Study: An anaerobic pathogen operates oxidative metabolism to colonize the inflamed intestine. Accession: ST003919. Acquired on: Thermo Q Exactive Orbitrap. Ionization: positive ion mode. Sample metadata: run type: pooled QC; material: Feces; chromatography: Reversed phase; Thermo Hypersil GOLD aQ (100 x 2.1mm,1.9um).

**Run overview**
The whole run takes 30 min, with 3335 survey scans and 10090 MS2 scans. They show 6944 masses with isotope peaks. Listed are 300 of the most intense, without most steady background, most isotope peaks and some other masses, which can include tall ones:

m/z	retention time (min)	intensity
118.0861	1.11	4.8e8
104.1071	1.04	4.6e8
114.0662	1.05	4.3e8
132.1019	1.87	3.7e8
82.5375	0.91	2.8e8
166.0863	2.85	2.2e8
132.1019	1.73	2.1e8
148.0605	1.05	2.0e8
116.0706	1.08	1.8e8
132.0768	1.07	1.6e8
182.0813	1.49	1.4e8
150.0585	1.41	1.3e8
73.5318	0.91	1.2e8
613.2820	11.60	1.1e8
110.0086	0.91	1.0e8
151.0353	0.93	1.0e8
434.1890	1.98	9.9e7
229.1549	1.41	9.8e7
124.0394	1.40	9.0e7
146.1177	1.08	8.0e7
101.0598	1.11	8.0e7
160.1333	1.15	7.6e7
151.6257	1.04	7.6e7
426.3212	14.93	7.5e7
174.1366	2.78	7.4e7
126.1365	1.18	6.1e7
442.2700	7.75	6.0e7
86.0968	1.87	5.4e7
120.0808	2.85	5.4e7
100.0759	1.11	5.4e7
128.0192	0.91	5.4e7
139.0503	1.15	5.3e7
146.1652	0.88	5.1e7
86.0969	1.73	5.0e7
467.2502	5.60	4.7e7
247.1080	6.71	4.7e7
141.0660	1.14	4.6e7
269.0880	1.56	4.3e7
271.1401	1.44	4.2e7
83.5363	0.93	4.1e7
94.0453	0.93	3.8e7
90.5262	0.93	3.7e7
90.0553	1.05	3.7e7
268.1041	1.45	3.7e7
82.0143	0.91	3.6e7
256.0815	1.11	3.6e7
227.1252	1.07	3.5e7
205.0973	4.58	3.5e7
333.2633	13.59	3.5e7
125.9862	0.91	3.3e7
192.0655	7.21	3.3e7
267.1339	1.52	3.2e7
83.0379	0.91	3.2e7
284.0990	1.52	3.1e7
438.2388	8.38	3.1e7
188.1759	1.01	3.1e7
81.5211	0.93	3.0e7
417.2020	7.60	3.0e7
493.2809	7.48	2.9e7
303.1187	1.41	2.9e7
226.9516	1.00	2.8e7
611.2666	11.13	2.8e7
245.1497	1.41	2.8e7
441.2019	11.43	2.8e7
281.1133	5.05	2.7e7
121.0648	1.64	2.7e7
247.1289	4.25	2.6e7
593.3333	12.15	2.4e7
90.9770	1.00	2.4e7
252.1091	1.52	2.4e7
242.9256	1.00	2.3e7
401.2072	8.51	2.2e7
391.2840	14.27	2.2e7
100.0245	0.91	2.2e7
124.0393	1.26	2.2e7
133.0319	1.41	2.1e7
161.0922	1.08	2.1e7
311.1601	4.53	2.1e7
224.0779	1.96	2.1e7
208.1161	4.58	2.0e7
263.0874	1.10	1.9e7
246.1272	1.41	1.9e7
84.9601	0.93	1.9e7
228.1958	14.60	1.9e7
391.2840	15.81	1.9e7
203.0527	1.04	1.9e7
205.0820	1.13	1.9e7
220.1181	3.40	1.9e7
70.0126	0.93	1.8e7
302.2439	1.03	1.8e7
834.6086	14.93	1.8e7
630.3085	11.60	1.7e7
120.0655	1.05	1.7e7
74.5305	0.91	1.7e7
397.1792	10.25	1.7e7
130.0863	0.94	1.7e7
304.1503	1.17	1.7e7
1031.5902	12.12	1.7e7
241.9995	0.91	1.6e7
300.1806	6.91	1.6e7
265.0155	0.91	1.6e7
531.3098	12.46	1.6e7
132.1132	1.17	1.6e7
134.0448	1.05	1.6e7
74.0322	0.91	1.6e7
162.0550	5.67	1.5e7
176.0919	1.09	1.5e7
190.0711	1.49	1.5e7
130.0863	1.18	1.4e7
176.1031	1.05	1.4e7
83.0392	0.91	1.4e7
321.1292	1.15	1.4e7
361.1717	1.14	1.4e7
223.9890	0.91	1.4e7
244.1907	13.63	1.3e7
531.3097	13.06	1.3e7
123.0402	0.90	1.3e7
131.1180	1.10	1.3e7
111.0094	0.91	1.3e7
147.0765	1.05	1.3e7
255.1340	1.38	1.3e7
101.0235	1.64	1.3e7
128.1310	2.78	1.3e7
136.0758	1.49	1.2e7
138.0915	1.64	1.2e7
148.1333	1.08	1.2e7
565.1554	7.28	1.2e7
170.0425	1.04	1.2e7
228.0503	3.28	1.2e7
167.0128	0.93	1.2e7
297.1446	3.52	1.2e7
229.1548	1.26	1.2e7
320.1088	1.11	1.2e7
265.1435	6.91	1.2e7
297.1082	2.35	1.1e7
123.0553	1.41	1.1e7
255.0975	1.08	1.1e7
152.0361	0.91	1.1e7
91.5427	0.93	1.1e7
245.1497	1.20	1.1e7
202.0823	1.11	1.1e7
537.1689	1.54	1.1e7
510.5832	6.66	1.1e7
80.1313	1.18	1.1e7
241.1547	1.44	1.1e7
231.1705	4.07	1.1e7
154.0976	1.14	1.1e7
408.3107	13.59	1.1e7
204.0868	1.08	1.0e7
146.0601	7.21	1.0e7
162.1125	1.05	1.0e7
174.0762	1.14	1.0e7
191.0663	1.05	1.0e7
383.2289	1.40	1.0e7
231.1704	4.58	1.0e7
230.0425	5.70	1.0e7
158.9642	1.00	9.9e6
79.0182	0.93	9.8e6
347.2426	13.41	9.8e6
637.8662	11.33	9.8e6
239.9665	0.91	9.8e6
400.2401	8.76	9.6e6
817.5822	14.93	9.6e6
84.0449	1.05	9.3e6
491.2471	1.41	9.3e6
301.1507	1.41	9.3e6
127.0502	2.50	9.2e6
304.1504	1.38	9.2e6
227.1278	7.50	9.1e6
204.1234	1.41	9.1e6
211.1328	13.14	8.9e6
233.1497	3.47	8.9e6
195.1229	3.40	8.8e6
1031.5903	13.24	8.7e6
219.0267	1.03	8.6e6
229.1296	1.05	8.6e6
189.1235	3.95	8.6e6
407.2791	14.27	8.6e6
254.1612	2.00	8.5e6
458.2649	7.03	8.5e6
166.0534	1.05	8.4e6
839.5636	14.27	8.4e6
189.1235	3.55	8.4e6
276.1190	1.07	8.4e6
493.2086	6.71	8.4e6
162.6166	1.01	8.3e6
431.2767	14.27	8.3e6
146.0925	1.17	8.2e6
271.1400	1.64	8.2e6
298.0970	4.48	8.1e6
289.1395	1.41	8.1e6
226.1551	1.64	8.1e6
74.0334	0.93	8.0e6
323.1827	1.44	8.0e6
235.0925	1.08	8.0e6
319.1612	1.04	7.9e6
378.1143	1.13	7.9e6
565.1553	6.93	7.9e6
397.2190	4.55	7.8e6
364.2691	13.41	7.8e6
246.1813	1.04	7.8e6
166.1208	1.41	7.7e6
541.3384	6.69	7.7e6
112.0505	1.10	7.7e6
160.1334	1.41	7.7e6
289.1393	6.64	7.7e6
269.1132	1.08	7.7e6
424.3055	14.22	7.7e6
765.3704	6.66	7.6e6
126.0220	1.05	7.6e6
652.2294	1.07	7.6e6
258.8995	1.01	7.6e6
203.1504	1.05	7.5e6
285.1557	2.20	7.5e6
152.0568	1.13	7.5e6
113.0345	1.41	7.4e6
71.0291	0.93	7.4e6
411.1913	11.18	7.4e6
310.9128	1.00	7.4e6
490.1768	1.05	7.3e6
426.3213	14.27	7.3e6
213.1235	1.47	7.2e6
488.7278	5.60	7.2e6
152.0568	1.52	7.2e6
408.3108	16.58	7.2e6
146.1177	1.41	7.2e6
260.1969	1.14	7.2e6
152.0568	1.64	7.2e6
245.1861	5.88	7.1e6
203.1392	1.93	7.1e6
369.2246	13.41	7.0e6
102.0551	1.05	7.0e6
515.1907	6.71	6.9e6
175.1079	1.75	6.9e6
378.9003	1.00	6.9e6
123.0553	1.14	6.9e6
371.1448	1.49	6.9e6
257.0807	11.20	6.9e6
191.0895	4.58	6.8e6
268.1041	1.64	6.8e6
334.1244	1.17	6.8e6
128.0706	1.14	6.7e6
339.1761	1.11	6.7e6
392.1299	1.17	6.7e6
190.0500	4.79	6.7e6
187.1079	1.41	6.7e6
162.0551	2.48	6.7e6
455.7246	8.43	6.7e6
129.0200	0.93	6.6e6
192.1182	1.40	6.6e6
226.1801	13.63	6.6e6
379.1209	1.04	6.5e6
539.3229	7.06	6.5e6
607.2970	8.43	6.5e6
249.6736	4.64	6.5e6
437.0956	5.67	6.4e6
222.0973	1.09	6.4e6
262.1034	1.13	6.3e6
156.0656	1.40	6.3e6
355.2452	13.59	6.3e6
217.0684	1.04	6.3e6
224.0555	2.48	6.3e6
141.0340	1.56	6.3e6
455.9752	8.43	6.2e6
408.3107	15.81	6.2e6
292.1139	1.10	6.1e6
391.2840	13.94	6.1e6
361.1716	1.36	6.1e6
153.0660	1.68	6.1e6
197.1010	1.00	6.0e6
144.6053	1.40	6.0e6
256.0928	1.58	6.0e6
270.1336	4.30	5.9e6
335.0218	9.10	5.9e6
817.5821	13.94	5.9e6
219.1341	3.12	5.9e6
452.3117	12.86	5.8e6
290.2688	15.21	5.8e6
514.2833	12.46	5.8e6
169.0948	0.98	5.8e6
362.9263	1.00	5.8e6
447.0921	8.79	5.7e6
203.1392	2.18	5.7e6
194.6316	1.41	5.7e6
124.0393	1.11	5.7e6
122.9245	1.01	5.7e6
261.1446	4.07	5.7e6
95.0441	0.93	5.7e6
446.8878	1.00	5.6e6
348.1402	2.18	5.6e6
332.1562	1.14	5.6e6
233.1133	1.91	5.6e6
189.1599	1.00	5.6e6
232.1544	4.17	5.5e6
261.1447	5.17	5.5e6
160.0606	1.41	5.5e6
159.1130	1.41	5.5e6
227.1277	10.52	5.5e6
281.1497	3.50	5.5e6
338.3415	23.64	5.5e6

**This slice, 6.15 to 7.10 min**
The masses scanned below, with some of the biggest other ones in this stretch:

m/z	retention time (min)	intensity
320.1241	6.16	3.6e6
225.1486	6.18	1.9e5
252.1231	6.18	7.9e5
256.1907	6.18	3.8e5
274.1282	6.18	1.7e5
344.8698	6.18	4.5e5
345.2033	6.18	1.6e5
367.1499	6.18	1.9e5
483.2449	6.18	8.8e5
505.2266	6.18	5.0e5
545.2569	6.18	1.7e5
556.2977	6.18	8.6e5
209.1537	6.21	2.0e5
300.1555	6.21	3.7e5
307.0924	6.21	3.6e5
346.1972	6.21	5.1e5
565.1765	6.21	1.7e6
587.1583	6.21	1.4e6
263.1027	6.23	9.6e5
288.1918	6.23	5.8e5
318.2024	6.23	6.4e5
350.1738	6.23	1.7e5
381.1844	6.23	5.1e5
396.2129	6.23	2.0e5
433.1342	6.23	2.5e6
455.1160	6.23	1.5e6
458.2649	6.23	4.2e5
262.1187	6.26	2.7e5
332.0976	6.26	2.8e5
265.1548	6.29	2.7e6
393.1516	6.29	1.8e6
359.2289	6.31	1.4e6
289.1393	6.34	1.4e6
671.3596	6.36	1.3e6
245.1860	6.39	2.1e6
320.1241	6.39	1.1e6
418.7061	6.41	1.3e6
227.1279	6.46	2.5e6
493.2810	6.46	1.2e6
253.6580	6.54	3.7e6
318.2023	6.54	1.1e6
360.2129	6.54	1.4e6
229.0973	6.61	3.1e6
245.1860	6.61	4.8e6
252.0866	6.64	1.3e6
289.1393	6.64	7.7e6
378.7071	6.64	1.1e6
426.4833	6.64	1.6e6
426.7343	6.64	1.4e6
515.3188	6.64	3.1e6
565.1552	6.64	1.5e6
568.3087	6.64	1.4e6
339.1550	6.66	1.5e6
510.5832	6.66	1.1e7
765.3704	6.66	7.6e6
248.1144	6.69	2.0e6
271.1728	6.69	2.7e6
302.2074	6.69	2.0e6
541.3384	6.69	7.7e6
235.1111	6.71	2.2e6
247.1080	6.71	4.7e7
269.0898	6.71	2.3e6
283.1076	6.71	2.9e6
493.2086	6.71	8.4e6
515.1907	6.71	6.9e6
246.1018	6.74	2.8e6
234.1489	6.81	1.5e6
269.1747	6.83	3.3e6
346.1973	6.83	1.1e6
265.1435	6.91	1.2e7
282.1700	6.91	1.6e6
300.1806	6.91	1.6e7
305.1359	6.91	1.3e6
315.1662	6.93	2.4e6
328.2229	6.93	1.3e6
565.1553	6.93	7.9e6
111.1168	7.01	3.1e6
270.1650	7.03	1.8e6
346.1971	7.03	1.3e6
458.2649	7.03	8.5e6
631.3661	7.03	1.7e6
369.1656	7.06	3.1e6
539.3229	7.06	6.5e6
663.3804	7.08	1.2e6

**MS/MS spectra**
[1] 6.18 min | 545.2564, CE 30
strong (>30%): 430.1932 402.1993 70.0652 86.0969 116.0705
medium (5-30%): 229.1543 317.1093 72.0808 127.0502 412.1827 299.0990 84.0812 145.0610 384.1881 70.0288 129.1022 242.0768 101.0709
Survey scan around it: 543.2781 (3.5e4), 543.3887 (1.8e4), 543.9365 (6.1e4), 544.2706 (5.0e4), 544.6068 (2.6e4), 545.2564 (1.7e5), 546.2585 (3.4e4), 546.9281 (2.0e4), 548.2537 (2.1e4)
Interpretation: C22H37N6O10+; most likely C22H36N6O10 as [M+H]+. No structure assigned.
Assigned peaks: 70.0288 C3H4NO+ | 70.0652 C4H8N+ | 72.0808 C4H10N+ | 84.0812 C5H10N+ | 86.0969 C5H12N+ | 101.0709 C4H9N2O+ | 116.0705 C5H10NO2+ | 127.0502 C5H7N2O2+ | 129.1022 C6H13N2O+ | 145.0610 C5H9N2O3+ | 229.1543 C11H21N2O3+ | 242.0768 C9H12N3O5+ | 299.0990 C11H15N4O6+ | 317.1093 C11H17N4O7+ | 402.1993 C16H28N5O7+ | 412.1827 C17H26N5O7+ | 430.1932 C17H28N5O8+

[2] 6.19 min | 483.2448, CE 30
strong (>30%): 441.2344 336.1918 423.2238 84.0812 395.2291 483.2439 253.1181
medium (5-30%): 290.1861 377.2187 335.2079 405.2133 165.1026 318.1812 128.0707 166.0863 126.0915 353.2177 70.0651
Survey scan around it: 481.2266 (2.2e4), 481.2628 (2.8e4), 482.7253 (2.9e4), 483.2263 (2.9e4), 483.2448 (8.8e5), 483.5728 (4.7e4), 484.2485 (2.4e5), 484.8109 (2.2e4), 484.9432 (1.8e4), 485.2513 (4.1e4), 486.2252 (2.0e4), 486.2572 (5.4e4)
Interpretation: C22H35N4O8+; most likely C22H34N4O8 as [M+H]+. No structure assigned. Class: Carboxylic acids and derivatives.
Assigned peaks: 70.0651 C4H8N+ | 84.0812 C5H10N+ | 126.0915 C7H12NO+ | 128.0707 C6H10NO2+ | 165.1026 C9H13N2O+ | 166.0863 C9H12NO2+ | 253.1181 C12H17N2O4+ | 290.1861 C16H24N3O2+ | 318.1812 C17H24N3O3+ | 336.1918 C17H26N3O4+ | 377.2187 C19H29N4O4+ | 395.2291 C19H31N4O5+ | 405.2133 C20H29N4O5+ | 423.2238 C20H31N4O6+ | 441.2344 C20H33N4O7+ | 483.2439 C22H35N4O8+ precursor

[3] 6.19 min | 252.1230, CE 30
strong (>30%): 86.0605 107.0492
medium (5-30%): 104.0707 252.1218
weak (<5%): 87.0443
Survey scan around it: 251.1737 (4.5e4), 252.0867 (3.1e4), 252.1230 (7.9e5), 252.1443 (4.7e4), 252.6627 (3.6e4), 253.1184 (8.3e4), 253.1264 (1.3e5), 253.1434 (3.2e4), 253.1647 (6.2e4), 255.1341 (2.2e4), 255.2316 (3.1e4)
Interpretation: C13H18NO4+; most likely C13H17NO4 as [M+H]+. No structure assigned.
Ranked candidates for C13H17NO4 [M+H]+: O=C(O)CCCNC(=O)CCc1ccc(O)cc1 (in silico) (0.21) | something else (0.79)
Assigned peaks: 86.0605 C4H8NO+ | 87.0443 C4H7O2+ | 104.0707 C4H10NO2+ | 107.0492 C7H7O+ | 252.1218 C13H18NO4+ precursor

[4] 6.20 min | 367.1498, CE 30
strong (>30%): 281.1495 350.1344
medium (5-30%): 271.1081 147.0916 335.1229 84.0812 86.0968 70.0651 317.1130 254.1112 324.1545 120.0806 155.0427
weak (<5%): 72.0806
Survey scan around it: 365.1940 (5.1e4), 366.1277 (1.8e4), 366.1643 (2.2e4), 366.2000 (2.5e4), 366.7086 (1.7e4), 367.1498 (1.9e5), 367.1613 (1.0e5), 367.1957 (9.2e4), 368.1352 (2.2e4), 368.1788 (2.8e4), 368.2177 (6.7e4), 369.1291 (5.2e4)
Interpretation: Tentative composition C17H23N2O7+. The spectrum may be mixed.
Assigned peaks: 70.0651 C4H8N+ | 72.0806 C4H10N+ | 84.0812 C5H10N+ | 86.0968 C5H12N+ | 120.0806 C8H10N+ | 147.0916 C9H11N2+ | 271.1081 C15H15N2O3+ | 281.1495 C14H21N2O4+ | 317.1130 C16H17N2O5+ | 335.1229 C16H19N2O6+

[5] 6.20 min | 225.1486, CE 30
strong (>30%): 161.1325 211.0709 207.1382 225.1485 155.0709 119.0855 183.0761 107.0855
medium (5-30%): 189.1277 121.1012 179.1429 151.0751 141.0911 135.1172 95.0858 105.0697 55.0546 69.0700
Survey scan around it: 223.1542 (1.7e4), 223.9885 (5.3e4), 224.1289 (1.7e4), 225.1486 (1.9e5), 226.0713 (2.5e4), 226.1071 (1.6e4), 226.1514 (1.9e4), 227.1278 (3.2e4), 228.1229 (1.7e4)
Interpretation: C13H21O3+; most likely C13H20O3 as [M+H]+. No structure assigned.
Assigned peaks: 55.0546 C4H7+ | 69.0700 C5H9+ | 95.0858 C7H11+ | 105.0697 C8H9+ | 107.0855 C8H11+ | 119.0855 C9H11+ | 121.1012 C9H13+ | 135.1172 C10H15+ | 141.0911 C8H13O2+ | 151.0751 C9H11O2+ | 155.0709 C8H11O3+ | 161.1325 C12H17+ | 179.1429 C12H19O+ | 189.1277 C13H17O+ | 207.1382 C13H19O2+ | 225.1485 C13H21O3+ precursor

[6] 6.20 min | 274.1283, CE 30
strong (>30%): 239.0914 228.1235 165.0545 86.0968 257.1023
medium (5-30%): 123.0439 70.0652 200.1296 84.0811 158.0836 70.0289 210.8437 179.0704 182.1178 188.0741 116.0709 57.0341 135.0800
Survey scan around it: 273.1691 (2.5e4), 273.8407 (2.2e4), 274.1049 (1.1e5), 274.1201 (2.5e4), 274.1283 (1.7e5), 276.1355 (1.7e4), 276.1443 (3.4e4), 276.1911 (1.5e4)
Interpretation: Tentative composition C12H20NO6+.
Assigned peaks: 57.0341 C3H5O+ | 70.0289 C3H4NO+ | 70.0652 C4H8N+ | 84.0811 C5H10N+ | 86.0968 C5H12N+ | 116.0709 C5H10NO2+ | 123.0439 C7H7O2+ | 135.0800 C9H11O+ | 165.0545 C9H9O3+ | 179.0704 C10H11O3+ | 182.1178 C10H16NO2+ | 228.1235 C11H18NO4+ | 239.0914 C12H15O5+ | 257.1023 C12H17O6+

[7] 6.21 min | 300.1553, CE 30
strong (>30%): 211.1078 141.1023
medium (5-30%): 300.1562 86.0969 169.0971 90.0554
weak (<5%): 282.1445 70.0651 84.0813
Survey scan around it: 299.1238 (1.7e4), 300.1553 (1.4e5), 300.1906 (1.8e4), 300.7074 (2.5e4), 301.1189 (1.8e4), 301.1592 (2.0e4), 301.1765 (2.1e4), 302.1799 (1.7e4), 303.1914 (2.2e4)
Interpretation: C13H22N3O5+; most likely C13H21N3O5 as [M+H]+. No structure assigned. Class: Carboxylic acids and derivatives.
Assigned peaks: 70.0651 C4H8N+ | 84.0813 C5H10N+ | 86.0969 C5H12N+ | 90.0554 C3H8NO2+ | 141.1023 C7H13N2O+ | 169.0971 C8H13N2O2+ | 211.1078 C10H15N2O3+ | 282.1445 C13H20N3O4+ | 300.1562 C13H22N3O5+ precursor

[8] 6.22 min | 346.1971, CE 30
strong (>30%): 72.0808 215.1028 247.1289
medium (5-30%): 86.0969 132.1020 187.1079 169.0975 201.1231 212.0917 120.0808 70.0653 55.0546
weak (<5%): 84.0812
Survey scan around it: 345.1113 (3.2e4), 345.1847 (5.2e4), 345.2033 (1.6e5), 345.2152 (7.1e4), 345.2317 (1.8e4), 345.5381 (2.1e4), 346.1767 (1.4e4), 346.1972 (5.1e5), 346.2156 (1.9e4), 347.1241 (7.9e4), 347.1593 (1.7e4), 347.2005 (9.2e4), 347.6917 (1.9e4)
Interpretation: C15H28N3O6+; most likely C15H27N3O6 as [M+H]+. No structure assigned. Class: Polypeptides.
Ranked candidates for C15H27N3O6 [M+H]+: Val-Asp-Ile, CCC(C)C(NC(=O)C(CC(=O)O)NC(=O)C(N)C(C)C)C(=O)O (0.09) | Val-Asp-Leu, CC(C)CC(NC(=O)C(CC(=O)O)NC(=O)C(N)C(C)C)C(=O)O (0.07) | something else (0.84)
Assigned peaks: 55.0546 C4H7+ | 70.0653 C4H8N+ | 72.0808 C4H10N+ | 84.0812 C5H10N+ | 86.0969 C5H12N+ | 120.0808 C8H10N+ | 132.1020 C6H14NO2+ | 169.0975 C8H13N2O2+ | 187.1079 C8H15N2O3+ | 201.1231 C9H17N2O3+ | 212.0917 C10H14NO4+ | 215.1028 C9H15N2O4+ | 247.1289 C10H19N2O5+

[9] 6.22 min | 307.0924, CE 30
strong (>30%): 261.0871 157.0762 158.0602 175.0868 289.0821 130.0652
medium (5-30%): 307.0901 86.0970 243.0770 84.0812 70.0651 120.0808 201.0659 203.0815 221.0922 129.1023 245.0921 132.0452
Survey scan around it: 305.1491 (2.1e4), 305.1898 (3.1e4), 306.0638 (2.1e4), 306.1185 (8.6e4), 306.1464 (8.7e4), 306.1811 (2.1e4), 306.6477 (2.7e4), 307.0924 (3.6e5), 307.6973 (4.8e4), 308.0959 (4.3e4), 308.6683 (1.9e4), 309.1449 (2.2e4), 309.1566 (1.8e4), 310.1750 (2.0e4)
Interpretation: C14H15N2O6+; most likely C14H14N2O6 as [M+H]+. No structure assigned.
Assigned peaks: 70.0651 C4H8N+ | 84.0812 C5H10N+ | 120.0808 C8H10N+ | 130.0652 C9H8N+ | 132.0452 C8H6NO+ | 157.0762 C10H9N2+ | 158.0602 C10H8NO+ | 175.0868 C10H11N2O+ | 201.0659 C11H9N2O2+ | 203.0815 C11H11N2O2+ | 221.0922 C11H13N2O3+ | 243.0770 C13H11N2O3+ | 245.0921 C13H13N2O3+ | 261.0871 C13H13N2O4+ | 289.0821 C14H13N2O5+ | 307.0901 C14H15N2O6+ precursor

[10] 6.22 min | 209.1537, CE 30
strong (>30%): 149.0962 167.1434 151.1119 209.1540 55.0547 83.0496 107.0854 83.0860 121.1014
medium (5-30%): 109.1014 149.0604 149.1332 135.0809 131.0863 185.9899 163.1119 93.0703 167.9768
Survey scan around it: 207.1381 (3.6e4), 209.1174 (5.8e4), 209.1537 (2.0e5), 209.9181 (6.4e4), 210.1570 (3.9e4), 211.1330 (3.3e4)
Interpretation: Composition C13H21O2+; not identified further.
Assigned peaks: 55.0547 C4H7+ | 83.0496 C5H7O+ | 83.0860 C6H11+ | 93.0703 C7H9+ | 107.0854 C8H11+ | 109.1014 C8H13+ | 121.1014 C9H13+ | 131.0863 C10H11+ | 135.0809 C9H11O+ | 149.0962 C10H13O+ | 149.1332 C11H17+ | 151.1119 C10H15O+ | 163.1119 C11H15O+ | 167.1434 C11H19O+ | 209.1540 C13H21O2+ precursor

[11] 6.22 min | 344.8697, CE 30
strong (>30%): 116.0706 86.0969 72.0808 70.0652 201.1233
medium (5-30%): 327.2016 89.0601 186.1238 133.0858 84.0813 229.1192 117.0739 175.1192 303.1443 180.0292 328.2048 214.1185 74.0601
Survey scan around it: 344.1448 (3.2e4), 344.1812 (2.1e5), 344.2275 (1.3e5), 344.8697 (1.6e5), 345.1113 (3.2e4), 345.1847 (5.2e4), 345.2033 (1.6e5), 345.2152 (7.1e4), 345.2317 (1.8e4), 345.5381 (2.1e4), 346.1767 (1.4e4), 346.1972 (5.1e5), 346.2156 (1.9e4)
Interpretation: Small ions: 133.0858 C6H13O3+, 116.0706 C5H10NO2+, 89.0601 C4H9O2+, 86.0969 C5H12N+, 84.0813 C5H10N+, 74.0601 C3H8NO+, 72.0808 C4H10N+, 70.0652 C4H8N+. Formula: undetermined. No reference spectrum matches. The spectrum may be mixed.

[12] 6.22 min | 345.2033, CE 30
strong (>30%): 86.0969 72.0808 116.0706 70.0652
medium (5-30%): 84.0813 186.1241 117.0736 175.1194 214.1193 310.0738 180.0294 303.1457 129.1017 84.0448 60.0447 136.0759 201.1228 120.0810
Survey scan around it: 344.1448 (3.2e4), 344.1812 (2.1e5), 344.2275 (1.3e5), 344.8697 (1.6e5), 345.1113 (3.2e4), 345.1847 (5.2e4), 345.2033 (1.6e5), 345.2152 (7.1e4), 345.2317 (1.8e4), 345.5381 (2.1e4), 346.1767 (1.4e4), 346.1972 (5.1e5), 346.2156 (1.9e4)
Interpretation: Small ions: 136.0759 C8H10NO+, 120.0810 C8H10N+, 116.0706 C5H10NO2+, 86.0969 C5H12N+, 84.0813 C5H10N+, 84.0448 C4H6NO+, 72.0808 C4H10N+, 70.0652 C4H8N+, 60.0447 C2H6NO+. Formula: undetermined. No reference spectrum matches. The spectrum may be mixed.

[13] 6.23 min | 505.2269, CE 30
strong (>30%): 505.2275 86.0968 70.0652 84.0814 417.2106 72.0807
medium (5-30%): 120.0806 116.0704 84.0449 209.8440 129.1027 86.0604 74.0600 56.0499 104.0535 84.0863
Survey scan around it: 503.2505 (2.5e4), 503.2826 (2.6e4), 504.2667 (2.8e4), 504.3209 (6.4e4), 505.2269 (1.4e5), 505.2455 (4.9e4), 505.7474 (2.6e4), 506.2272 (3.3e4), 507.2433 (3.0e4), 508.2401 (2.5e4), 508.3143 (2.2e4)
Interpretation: Comes out with scan 2, and the two masses fit one molecule, C22H34N4O8, as [M+H]+ there and [M+Na]+ here. The ion is then C22H34N4NaO8+.
Assigned peaks: 56.0499 C3H6N+ | 70.0652 C4H8N+ | 72.0807 C4H10N+ | 74.0600 C3H8NO+ | 84.0449 C4H6NO+ | 84.0814 C5H10N+ | 86.0604 C4H8NO+ | 86.0968 C5H12N+ | 116.0704 C5H10NO2+ | 120.0806 C8H10N+ | 129.1027 C6H13N2O+ | 417.2106 C19H30N4NaO5+ | 505.2275 C22H34N4NaO8+ precursor

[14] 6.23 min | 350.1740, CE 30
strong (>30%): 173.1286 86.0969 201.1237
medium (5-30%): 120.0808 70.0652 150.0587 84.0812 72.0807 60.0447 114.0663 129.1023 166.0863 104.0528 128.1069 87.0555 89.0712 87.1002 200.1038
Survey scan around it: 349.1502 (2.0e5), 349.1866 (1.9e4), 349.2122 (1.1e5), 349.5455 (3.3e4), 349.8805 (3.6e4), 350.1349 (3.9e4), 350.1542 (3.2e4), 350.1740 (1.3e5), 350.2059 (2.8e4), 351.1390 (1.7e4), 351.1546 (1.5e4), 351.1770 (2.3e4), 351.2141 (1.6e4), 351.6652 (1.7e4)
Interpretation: C14H28N3O5S+; most likely C14H27N3O5S as [M+H]+. No structure assigned. Class: Carboxylic acids and derivatives. The spectrum may be mixed.
Assigned peaks: 60.0447 C2H6NO+ | 70.0652 C4H8N+ | 72.0807 C4H10N+ | 84.0812 C5H10N+ | 86.0969 C5H12N+ | 87.0555 C3H7N2O+ | 89.0712 C3H9N2O+ | 104.0528 C4H10NS+ | 114.0663 C4H8N3O+ | 120.0808 C8H10N+ | 128.1069 C7H14NO+ | 129.1023 C6H13N2O+ | 150.0587 C5H12NO2S+ | 166.0863 C9H12NO2+ | 173.1286 C8H17N2O2+ | 200.1038 C8H14N3O3+ | 201.1237 C9H17N2O3+

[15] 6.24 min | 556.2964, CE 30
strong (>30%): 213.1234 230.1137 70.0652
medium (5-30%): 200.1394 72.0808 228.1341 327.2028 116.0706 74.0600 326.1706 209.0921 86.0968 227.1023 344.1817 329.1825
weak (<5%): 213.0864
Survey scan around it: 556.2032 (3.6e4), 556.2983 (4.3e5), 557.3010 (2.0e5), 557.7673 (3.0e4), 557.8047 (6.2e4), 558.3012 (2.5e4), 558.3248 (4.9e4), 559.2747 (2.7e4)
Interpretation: C25H42N5O9+; most likely C25H41N5O9 as [M+H]+. No structure assigned. Class: Polypeptides.
Ranked candidates for C25H41N5O9 [M+H]+: CC(=O)NC(C(=O)NC(C(=O)NC(C(=O)N1CCCC1C(=O)N1CCCC1C(=O)O)C(C)C)C(C)O)C(C)O (in silico) (0.20) | something else (0.80)
Assigned peaks: 70.0652 C4H8N+ | 72.0808 C4H10N+ | 74.0600 C3H8NO+ | 86.0968 C5H12N+ | 116.0706 C5H10NO2+ | 200.1394 C9H18N3O2+ | 209.0921 C10H13N2O3+ | 213.0864 C9H13N2O4+ | 213.1234 C10H17N2O3+ | 227.1023 C10H15N2O4+ | 228.1341 C10H18N3O3+ | 230.1137 C9H16N3O4+ | 326.1706 C15H24N3O5+ | 329.1825 C14H25N4O5+ | 344.1817 C15H26N3O6+

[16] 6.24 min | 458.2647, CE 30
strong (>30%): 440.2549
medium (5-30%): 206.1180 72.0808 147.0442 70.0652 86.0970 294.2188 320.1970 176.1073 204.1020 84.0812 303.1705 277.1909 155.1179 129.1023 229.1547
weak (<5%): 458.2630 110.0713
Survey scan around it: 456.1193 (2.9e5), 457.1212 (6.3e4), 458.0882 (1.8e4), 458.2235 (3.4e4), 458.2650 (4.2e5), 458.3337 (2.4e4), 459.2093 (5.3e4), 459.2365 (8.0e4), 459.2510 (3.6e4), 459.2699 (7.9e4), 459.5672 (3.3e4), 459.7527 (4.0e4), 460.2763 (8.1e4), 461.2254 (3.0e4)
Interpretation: C25H36N3O5+; most likely C25H35N3O5 as [M+H]+. No structure assigned.
Assigned peaks: 70.0652 C4H8N+ | 72.0808 C4H10N+ | 84.0812 C5H10N+ | 86.0970 C5H12N+ | 110.0713 C5H8N3+ | 129.1023 C6H13N2O+ | 147.0442 C9H7O2+ | 155.1179 C8H15N2O+ | 176.1073 C11H14NO+ | 204.1020 C12H14NO2+ | 206.1180 C12H16NO2+ | 229.1547 C11H21N2O3+ | 277.1909 C16H25N2O2+ | 303.1705 C17H23N2O3+ | 320.1970 C17H26N3O3+ | 440.2549 C25H34N3O4+ | 458.2630 C25H36N3O5+ precursor

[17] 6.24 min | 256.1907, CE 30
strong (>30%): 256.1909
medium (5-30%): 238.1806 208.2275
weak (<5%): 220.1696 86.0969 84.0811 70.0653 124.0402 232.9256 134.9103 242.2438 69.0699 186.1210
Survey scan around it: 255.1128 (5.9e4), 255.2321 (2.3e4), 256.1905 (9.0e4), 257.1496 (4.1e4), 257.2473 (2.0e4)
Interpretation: Tentative composition C14H26NO3+.
Assigned peaks: 69.0699 C5H9+ | 70.0653 C4H8N+ | 84.0811 C5H10N+ | 86.0969 C5H12N+ | 124.0402 C6H6NO2+ | 220.1696 C14H22NO+ | 238.1806 C14H24NO2+ | 256.1909 C14H26NO3+ precursor

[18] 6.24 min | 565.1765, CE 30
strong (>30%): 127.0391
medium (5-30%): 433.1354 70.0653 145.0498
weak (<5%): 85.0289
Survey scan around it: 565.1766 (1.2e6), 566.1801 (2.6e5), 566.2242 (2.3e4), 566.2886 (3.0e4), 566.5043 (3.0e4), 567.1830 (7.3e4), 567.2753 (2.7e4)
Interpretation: C23H33O16+; most likely C23H32O16 as [M+H]+. No structure assigned.
Ranked candidates for C23H32O16 [M+H]+: Cc1occc(=O)c1OC1OC(COC(=O)CC(C)(O)CC(=O)O)C(O)C(O)C1OC1OCC(O)(CO)C1O (0.44) | something else (0.56)
Assigned peaks: 85.0289 C4H5O2+ | 127.0391 C6H7O3+ | 145.0498 C6H9O4+ | 433.1354 C18H25O12+

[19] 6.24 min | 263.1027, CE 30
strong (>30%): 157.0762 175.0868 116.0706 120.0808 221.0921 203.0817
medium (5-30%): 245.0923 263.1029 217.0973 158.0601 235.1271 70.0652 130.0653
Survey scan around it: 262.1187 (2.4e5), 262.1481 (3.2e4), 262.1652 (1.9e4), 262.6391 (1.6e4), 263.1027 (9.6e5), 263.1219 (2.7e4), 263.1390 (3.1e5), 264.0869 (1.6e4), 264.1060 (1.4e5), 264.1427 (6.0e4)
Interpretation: Composition C13H15N2O4+; not identified further.
Ranked candidates for C13H14N2O4 [M+H]+: CC(=O)N1C(C(=O)O)CC2(O)c3ccccc3NC12 (0.16) | something else (0.84)
Assigned peaks: 70.0652 C4H8N+ | 116.0706 C5H10NO2+ | 120.0808 C8H10N+ | 130.0653 C9H8N+ | 157.0762 C10H9N2+ | 158.0601 C10H8NO+ | 175.0868 C10H11N2O+ | 203.0817 C11H11N2O2+ | 217.0973 C12H13N2O2+ | 221.0921 C11H13N2O3+ | 245.0923 C13H13N2O3+ | 263.1029 C13H15N2O4+ precursor

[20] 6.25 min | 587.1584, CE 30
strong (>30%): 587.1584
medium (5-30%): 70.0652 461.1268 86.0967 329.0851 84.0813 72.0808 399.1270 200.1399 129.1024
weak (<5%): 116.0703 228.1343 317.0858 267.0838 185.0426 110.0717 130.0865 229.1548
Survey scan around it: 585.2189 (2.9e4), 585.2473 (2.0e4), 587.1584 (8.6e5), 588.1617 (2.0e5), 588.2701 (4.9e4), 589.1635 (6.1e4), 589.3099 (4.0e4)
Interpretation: Comes out with scan 18, and the two masses fit one molecule, C23H32O16, as [M+H]+ there and [M+Na]+ here. Going by this scan only: Small ions: 130.0865 C6H12NO2+, 129.1024 C6H13N2O+, 116.0703 C5H10NO2+, 110.0717 C5H8N3+, 86.0967 C5H12N+, 84.0813 C5H10N+, 72.0808 C4H10N+, 70.0652 C4H8N+. Formula: undetermined. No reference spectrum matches.

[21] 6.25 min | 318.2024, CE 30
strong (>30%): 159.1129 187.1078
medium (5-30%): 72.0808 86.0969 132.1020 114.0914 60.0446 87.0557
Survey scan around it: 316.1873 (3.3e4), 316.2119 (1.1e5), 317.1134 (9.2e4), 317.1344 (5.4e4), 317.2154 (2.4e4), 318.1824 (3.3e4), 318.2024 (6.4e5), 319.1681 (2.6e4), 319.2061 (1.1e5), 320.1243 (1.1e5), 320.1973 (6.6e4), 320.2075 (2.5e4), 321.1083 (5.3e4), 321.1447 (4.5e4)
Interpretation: C14H28N3O5+; most likely C14H27N3O5 as [M+H]+. No structure assigned. Class: Carboxylic acids and derivatives.
Ranked candidates for C14H27N3O5 [M+H]+: Ser-Val-Leu, CC(C)CC(NC(=O)C(NC(=O)C(N)CO)C(C)C)C(=O)O (0.15) | Ser-Val-Ile, CCC(C)C(NC(=O)C(NC(=O)C(N)CO)C(C)C)C(=O)O (0.12) | something else (0.73)
Assigned peaks: 60.0446 C2H6NO+ | 72.0808 C4H10N+ | 86.0969 C5H12N+ | 87.0557 C3H7N2O+ | 114.0914 C6H12NO+ | 132.1020 C6H14NO2+ | 159.1129 C7H15N2O2+ | 187.1078 C8H15N2O3+

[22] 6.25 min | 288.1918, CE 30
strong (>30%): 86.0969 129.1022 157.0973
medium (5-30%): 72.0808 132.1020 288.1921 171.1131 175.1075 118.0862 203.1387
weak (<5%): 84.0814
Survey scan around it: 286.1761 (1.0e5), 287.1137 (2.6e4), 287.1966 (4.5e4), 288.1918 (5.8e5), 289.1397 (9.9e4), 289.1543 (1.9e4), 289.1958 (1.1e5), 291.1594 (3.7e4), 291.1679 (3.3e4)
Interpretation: C13H26N3O4+; most likely C13H25N3O4 as [M+H]+. No structure assigned.
Ranked candidates for C13H25N3O4 [M+H]+: Gly-Val-Leu, CC(C)CC(NC(=O)C(NC(=O)CN)C(C)C)C(=O)O (0.32) | Gly-Val-Ile, CCC(C)C(NC(=O)C(NC(=O)CN)C(C)C)C(=O)O (0.07) | something else (0.61)
Assigned peaks: 72.0808 C4H10N+ | 84.0814 C5H10N+ | 86.0969 C5H12N+ | 118.0862 C5H12NO2+ | 129.1022 C6H13N2O+ | 132.1020 C6H14NO2+ | 157.0973 C7H13N2O2+ | 171.1131 C8H15N2O2+ | 175.1075 C7H15N2O3+ | 203.1387 C9H19N2O3+ | 288.1921 C13H26N3O4+ precursor

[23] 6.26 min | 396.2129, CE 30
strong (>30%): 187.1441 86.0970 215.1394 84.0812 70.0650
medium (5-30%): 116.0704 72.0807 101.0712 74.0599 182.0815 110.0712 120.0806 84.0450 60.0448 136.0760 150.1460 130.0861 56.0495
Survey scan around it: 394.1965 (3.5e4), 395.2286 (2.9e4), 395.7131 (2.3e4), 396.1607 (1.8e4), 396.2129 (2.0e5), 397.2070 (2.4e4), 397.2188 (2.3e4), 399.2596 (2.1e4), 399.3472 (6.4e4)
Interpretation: C19H30N3O6+; most likely C19H29N3O6 as [M+H]+. No structure assigned. Class: Polypeptides.
Ranked candidates for C19H29N3O6 [M+H]+: Thr-Leu-Tyr, CC(C)CC(NC(=O)C(N)C(C)O)C(=O)NC(Cc1ccc(O)cc1)C(=O)O (0.27) | Thr-Ile-Tyr, CCC(C)C(NC(=O)C(N)C(C)O)C(=O)NC(Cc1ccc(O)cc1)C(=O)O (0.11) | something else (0.62)
Assigned peaks: 56.0495 C3H6N+ | 60.0448 C2H6NO+ | 70.0650 C4H8N+ | 72.0807 C4H10N+ | 74.0599 C3H8NO+ | 84.0450 C4H6NO+ | 84.0812 C5H10N+ | 86.0970 C5H12N+ | 101.0712 C4H9N2O+ | 110.0712 C5H8N3+ | 116.0704 C5H10NO2+ | 120.0806 C8H10N+ | 130.0861 C6H12NO2+ | 136.0760 C8H10NO+ | 182.0815 C9H12NO3+ | 187.1441 C9H19N2O2+ | 215.1394 C10H19N2O3+

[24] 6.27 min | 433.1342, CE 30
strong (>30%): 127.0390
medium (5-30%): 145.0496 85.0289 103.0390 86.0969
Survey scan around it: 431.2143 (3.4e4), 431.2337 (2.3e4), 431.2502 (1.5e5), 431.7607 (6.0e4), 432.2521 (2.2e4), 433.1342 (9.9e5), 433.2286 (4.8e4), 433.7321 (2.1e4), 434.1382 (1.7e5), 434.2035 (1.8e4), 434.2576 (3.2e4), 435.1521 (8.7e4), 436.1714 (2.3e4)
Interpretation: C18H25O12+; most likely C18H24O12 as [M+H]+. No structure assigned. Class: Saccharolipids.
Assigned peaks: 85.0289 C4H5O2+ | 103.0390 C4H7O3+ | 127.0390 C6H7O3+ | 145.0496 C6H9O4+

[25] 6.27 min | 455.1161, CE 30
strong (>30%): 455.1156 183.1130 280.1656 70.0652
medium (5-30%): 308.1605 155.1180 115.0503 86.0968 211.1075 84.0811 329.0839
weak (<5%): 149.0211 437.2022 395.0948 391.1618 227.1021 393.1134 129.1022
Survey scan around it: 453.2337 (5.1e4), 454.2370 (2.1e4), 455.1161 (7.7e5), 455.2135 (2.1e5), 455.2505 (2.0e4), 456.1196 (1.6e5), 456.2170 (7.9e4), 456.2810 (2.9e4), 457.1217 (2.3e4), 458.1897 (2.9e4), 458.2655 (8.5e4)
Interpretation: Comes out with scan 24, and the two masses fit one molecule, C18H24O12, as [M+H]+ there and [M+Na]+ here. Going by this scan only: Small ions: 155.1180 C8H15N2O+, 115.0503 C4H7N2O2+, 86.0968 C5H12N+, 84.0811 C5H10N+, 70.0652 C4H8N+. Formula: undetermined. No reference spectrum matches.

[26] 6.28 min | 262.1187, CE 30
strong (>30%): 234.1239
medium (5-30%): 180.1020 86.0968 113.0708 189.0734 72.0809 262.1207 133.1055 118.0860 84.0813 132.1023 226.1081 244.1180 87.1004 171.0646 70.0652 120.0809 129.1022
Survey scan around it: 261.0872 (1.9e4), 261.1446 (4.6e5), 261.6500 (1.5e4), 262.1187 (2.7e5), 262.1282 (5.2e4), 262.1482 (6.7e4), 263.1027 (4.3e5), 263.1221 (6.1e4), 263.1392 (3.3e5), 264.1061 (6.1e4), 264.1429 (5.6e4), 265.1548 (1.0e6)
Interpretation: C13H16N3O3+; most likely C13H15N3O3 as [M+H]+. No structure assigned.
Assigned peaks: 70.0652 C4H8N+ | 72.0809 C4H10N+ | 84.0813 C5H10N+ | 86.0968 C5H12N+ | 113.0708 C5H9N2O+ | 118.0860 C5H12NO2+ | 120.0809 C8H10N+ | 180.1020 C10H14NO2+ | 234.1239 C12H16N3O2+ | 262.1207 C13H16N3O3+ precursor

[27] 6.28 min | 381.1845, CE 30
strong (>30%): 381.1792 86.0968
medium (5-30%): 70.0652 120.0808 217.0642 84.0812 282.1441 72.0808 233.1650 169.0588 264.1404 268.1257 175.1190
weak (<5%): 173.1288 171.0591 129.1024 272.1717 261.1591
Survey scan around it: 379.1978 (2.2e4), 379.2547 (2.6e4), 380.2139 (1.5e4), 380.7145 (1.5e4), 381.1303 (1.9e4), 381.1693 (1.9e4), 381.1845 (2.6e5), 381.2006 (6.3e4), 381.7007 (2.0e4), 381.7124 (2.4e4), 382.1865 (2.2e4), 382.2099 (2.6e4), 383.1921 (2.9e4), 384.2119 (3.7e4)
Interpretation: Small ions: 173.1288 C8H17N2O2+, 129.1024 C6H13N2O+, 120.0808 C8H10N+, 86.0968 C5H12N+, 84.0812 C5H10N+, 72.0808 C4H10N+, 70.0652 C4H8N+. Formula: undetermined. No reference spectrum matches.

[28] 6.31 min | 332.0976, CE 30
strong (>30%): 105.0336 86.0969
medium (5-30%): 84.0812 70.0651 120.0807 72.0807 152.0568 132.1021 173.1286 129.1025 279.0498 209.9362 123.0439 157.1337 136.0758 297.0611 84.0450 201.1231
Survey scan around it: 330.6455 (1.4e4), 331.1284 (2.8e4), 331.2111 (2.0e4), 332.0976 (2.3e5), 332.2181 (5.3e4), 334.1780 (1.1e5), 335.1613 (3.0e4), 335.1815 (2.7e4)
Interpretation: Small ions: 136.0758 C8H10NO+, 132.1021 C6H14NO2+, 129.1025 C6H13N2O+, 123.0439 C7H7O2+, 120.0807 C8H10N+, 86.0969 C5H12N+, 84.0812 C5H10N+, 84.0450 C4H6NO+, 72.0807 C4H10N+, 70.0651 C4H8N+. Formula: undetermined. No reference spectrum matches.

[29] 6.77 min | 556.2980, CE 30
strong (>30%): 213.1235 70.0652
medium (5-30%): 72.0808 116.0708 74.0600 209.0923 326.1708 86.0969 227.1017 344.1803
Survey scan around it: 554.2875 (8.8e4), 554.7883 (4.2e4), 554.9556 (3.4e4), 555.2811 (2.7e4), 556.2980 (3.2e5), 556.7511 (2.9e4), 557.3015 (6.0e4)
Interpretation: C25H42N5O9+; most likely C25H41N5O9 as [M+H]+. No structure assigned. Class: Polypeptides.
Ranked candidates for C25H41N5O9 [M+H]+: CC(=O)NC(C(=O)NC(C(=O)NC(C(=O)N1CCCC1C(=O)N1CCCC1C(=O)O)C(C)C)C(C)O)C(C)O (in silico) (0.20) | something else (0.80)
Assigned peaks: 70.0652 C4H8N+ | 72.0808 C4H10N+ | 74.0600 C3H8NO+ | 86.0969 C5H12N+ | 116.0708 C5H10NO2+ | 209.0923 C10H13N2O3+ | 213.1235 C10H17N2O3+ | 326.1708 C15H24N3O5+

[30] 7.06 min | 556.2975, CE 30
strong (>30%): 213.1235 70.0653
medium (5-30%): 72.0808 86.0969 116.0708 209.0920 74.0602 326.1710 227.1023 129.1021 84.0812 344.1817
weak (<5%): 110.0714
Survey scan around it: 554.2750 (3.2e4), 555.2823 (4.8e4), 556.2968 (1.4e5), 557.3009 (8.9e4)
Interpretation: Small ions: 129.1021 C6H13N2O+, 116.0708 C5H10NO2+, 86.0969 C5H12N+, 84.0812 C5H10N+, 74.0602 C3H8NO+, 72.0808 C4H10N+, 70.0653 C4H8N+. Formula: undetermined. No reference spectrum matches.

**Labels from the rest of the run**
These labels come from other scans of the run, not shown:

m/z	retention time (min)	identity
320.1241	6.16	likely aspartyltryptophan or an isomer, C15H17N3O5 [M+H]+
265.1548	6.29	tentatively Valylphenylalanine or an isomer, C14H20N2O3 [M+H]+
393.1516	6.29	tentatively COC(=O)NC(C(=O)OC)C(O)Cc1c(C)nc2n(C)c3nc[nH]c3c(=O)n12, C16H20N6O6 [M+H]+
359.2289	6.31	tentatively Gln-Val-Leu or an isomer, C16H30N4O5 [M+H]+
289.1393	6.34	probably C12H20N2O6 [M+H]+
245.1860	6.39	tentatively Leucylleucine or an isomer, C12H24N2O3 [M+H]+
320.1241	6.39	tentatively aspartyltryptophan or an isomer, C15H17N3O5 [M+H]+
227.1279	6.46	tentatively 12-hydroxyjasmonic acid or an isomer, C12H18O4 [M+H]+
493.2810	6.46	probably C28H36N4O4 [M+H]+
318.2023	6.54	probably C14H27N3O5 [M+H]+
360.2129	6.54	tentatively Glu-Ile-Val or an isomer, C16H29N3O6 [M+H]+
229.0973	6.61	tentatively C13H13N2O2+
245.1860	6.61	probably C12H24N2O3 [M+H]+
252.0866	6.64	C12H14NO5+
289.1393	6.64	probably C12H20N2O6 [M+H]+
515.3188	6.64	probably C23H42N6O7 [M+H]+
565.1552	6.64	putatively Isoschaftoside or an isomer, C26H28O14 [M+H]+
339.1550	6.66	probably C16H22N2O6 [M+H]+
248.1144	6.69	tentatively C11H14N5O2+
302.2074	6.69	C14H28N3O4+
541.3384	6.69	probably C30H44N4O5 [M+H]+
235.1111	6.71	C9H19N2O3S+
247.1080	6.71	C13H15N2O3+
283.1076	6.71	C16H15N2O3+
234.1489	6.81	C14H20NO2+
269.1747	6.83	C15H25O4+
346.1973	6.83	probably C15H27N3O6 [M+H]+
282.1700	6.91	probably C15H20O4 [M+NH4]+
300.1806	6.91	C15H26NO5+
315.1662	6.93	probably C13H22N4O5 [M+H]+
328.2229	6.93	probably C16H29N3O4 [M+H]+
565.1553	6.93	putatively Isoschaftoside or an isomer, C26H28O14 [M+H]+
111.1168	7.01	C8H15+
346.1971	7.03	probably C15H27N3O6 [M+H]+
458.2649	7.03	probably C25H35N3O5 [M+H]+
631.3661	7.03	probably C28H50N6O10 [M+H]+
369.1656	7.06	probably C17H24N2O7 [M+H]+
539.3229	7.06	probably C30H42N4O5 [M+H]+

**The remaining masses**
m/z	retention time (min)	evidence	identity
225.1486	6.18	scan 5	probably C13H20O3 [M+H]+
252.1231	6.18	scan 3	probably C13H17NO4 [M+H]+
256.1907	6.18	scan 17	tentatively C14H26NO3+
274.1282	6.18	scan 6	tentatively C12H20NO6+
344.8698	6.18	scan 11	unlabelled
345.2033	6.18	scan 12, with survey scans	probably an isotope peak of 344.8698
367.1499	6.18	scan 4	tentatively C17H23N2O7+ (the spectrum may be mixed)
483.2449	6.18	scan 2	probably C22H34N4O8 [M+H]+
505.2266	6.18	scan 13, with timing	probably [M+Na]+ of the molecule that gives 483.2449 (C22H34N4O8)
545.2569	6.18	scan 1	probably C22H36N6O10 [M+H]+
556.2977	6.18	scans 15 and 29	probably C25H41N5O9 [M+H]+
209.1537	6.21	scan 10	C13H21O2+
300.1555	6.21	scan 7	probably C13H21N3O5 [M+H]+
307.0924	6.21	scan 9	probably C14H14N2O6 [M+H]+
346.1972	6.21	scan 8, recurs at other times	probably C15H27N3O6 [M+H]+ (perhaps background, or a peak's tail)
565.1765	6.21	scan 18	probably C23H32O16 [M+H]+
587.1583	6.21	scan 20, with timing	probably [M+Na]+ of the molecule that gives 565.1765 (C23H32O16)
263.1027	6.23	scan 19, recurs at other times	C13H15N2O4+ (perhaps background, or a peak's tail)
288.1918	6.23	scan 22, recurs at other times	probably C13H25N3O4 [M+H]+ (perhaps background, or a peak's tail)
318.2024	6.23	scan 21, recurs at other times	probably C14H27N3O5 [M+H]+ (perhaps background, or a peak's tail)
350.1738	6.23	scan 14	probably C14H27N3O5S [M+H]+ (the spectrum may be mixed)
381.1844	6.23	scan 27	unlabelled
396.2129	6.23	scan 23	probably C19H29N3O6 [M+H]+
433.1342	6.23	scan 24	probably C18H24O12 [M+H]+
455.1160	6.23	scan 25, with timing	probably [M+Na]+ of the molecule that gives 433.1342 (C18H24O12)
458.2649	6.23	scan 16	probably C25H35N3O5 [M+H]+
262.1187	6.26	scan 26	probably C13H15N3O3 [M+H]+
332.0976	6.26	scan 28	unlabelled
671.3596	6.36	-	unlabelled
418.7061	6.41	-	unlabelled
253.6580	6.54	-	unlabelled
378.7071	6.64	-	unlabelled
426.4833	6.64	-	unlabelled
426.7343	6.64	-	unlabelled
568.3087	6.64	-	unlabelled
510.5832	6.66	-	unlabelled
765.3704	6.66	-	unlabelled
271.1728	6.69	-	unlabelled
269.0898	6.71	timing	probably [M+Na]+ of the molecule that gives 247.1080 (C13H14N2O3)
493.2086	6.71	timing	probably [2M+H]+ of the molecule that gives 247.1080 (C13H14N2O3)
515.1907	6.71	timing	probably [2M+Na]+ of the molecule that gives 247.1080 (C13H14N2O3)
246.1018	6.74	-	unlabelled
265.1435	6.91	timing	probably [M+H-H2O]+ of the molecule that gives 300.1806 (C15H22O5)
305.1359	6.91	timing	probably [M+Na]+ of the molecule that gives 300.1806 (C15H22O5)
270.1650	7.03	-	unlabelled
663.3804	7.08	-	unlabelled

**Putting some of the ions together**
- At 6.18 min, 2 masses probably come from one molecule, C22H34N4O8: 483.2449 [M+H]+ and 505.2266 [M+Na]+.
- At 6.21 min, 2 masses probably come from one molecule, C23H32O16: 565.1765 [M+H]+ and 587.1583 [M+Na]+.
- At 6.23 min, 2 masses probably come from one molecule, C18H24O12: 433.1342 [M+H]+ and 455.1160 [M+Na]+.
- At 6.71 min, 4 masses probably come from one molecule, C13H14N2O3: 247.1080 [M+H]+, 269.0898 [M+Na]+, 493.2086 [2M+H]+ and 515.1907 [2M+Na]+.
- At 6.91 min, 3 masses probably come from one molecule, C15H22O5: 300.1806 [M+NH4]+, 305.1359 [M+Na]+ and 265.1435 [M+H-H2O]+.